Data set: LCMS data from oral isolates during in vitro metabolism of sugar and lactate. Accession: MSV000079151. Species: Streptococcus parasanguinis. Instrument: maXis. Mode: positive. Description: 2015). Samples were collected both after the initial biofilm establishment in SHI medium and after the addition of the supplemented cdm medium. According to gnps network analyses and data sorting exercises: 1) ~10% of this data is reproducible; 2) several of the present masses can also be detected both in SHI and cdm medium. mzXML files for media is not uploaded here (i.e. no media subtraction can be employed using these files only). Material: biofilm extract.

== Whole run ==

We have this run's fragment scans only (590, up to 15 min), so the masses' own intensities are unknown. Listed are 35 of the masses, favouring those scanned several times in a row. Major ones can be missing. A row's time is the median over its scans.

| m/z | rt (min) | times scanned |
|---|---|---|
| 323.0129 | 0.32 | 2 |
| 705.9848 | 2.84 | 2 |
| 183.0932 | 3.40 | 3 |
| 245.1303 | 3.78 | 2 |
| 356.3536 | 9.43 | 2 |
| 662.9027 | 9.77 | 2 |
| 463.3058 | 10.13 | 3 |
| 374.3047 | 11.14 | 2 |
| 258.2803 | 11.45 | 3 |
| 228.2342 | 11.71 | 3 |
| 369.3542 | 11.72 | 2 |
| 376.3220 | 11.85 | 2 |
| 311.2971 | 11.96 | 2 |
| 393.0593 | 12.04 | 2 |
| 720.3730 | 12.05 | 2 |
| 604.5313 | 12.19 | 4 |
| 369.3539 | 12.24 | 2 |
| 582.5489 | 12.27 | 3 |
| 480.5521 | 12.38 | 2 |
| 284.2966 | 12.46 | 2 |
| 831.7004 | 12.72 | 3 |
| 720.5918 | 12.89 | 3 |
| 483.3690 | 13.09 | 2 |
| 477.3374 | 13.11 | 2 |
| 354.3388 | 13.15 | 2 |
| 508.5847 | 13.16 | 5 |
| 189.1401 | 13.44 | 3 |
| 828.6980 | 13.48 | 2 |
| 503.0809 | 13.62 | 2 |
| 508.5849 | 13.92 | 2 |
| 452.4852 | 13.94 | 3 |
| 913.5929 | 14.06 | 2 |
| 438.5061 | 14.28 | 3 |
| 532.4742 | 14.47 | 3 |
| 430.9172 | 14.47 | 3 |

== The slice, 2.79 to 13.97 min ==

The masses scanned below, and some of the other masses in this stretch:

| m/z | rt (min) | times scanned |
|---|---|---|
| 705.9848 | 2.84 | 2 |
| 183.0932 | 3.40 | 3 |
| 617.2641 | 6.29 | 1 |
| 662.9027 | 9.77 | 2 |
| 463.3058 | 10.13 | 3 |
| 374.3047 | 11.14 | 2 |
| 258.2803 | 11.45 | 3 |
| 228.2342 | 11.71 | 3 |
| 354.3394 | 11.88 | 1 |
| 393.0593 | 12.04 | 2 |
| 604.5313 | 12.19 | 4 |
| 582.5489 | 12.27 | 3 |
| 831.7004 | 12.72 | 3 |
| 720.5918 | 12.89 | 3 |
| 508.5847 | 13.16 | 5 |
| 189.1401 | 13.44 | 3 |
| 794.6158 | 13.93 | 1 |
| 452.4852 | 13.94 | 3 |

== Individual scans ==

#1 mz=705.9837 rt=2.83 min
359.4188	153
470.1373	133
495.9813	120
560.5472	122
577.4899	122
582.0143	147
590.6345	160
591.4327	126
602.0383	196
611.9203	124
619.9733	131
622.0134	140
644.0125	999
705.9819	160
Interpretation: Precursor loses C3H2O3 to 619.9733. No confident formula. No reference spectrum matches.

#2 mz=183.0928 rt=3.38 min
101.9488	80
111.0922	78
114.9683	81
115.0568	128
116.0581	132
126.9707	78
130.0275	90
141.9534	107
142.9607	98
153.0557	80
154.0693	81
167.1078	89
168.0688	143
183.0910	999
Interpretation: Composition C12H11N2+; not identified further. This scan alone may not settle the call.

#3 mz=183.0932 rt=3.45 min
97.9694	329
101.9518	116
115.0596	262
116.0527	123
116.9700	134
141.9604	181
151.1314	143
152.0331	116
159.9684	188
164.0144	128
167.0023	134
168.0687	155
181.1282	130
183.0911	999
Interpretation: Composition C12H11N2+; not identified further. This scan alone may not settle the call. Some main peaks are unassigned, so the spectrum may be mixed.

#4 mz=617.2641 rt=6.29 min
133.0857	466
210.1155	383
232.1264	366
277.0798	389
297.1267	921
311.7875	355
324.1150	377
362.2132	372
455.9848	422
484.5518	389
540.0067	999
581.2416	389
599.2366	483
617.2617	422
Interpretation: Precursor loses 2 H2O to 581.2416. No confident formula. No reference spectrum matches.

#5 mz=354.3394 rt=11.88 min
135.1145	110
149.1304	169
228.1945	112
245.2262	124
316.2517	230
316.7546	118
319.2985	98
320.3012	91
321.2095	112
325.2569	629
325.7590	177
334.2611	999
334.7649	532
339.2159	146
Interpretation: Tentative composition C22H44NO2+. This scan alone may not settle the call. Some main peaks are unassigned, so the spectrum may be mixed.

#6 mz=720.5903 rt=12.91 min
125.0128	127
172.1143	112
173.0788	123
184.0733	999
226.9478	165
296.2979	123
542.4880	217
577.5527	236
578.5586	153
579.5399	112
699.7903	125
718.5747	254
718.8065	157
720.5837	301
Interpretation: Tentative composition C40H83NO7P+.

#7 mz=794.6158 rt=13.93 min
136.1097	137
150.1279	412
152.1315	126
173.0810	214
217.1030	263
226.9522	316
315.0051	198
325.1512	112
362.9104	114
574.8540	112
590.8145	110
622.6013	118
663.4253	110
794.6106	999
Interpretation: Small ions: 150.1279 C10H16N+. No confident formula. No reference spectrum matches.

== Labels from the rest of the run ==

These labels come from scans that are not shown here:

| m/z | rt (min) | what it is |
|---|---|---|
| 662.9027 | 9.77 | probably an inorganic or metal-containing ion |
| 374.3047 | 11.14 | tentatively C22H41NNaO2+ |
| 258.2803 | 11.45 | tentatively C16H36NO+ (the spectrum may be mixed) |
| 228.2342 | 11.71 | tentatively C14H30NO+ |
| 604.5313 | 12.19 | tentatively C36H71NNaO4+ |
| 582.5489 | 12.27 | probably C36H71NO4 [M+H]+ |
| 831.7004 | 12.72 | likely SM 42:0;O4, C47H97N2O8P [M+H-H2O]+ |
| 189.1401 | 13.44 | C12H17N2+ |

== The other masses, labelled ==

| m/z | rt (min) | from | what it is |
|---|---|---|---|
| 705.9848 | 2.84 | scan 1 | no label |
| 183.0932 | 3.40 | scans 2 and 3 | probably C12H11N2+ |
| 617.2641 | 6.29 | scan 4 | no label |
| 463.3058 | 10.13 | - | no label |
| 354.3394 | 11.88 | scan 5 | tentatively C22H44NO2+ (the spectrum may be mixed) |
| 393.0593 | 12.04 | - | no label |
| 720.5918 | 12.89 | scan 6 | tentatively C40H83NO7P+ |
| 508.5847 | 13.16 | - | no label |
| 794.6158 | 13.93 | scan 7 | no label |
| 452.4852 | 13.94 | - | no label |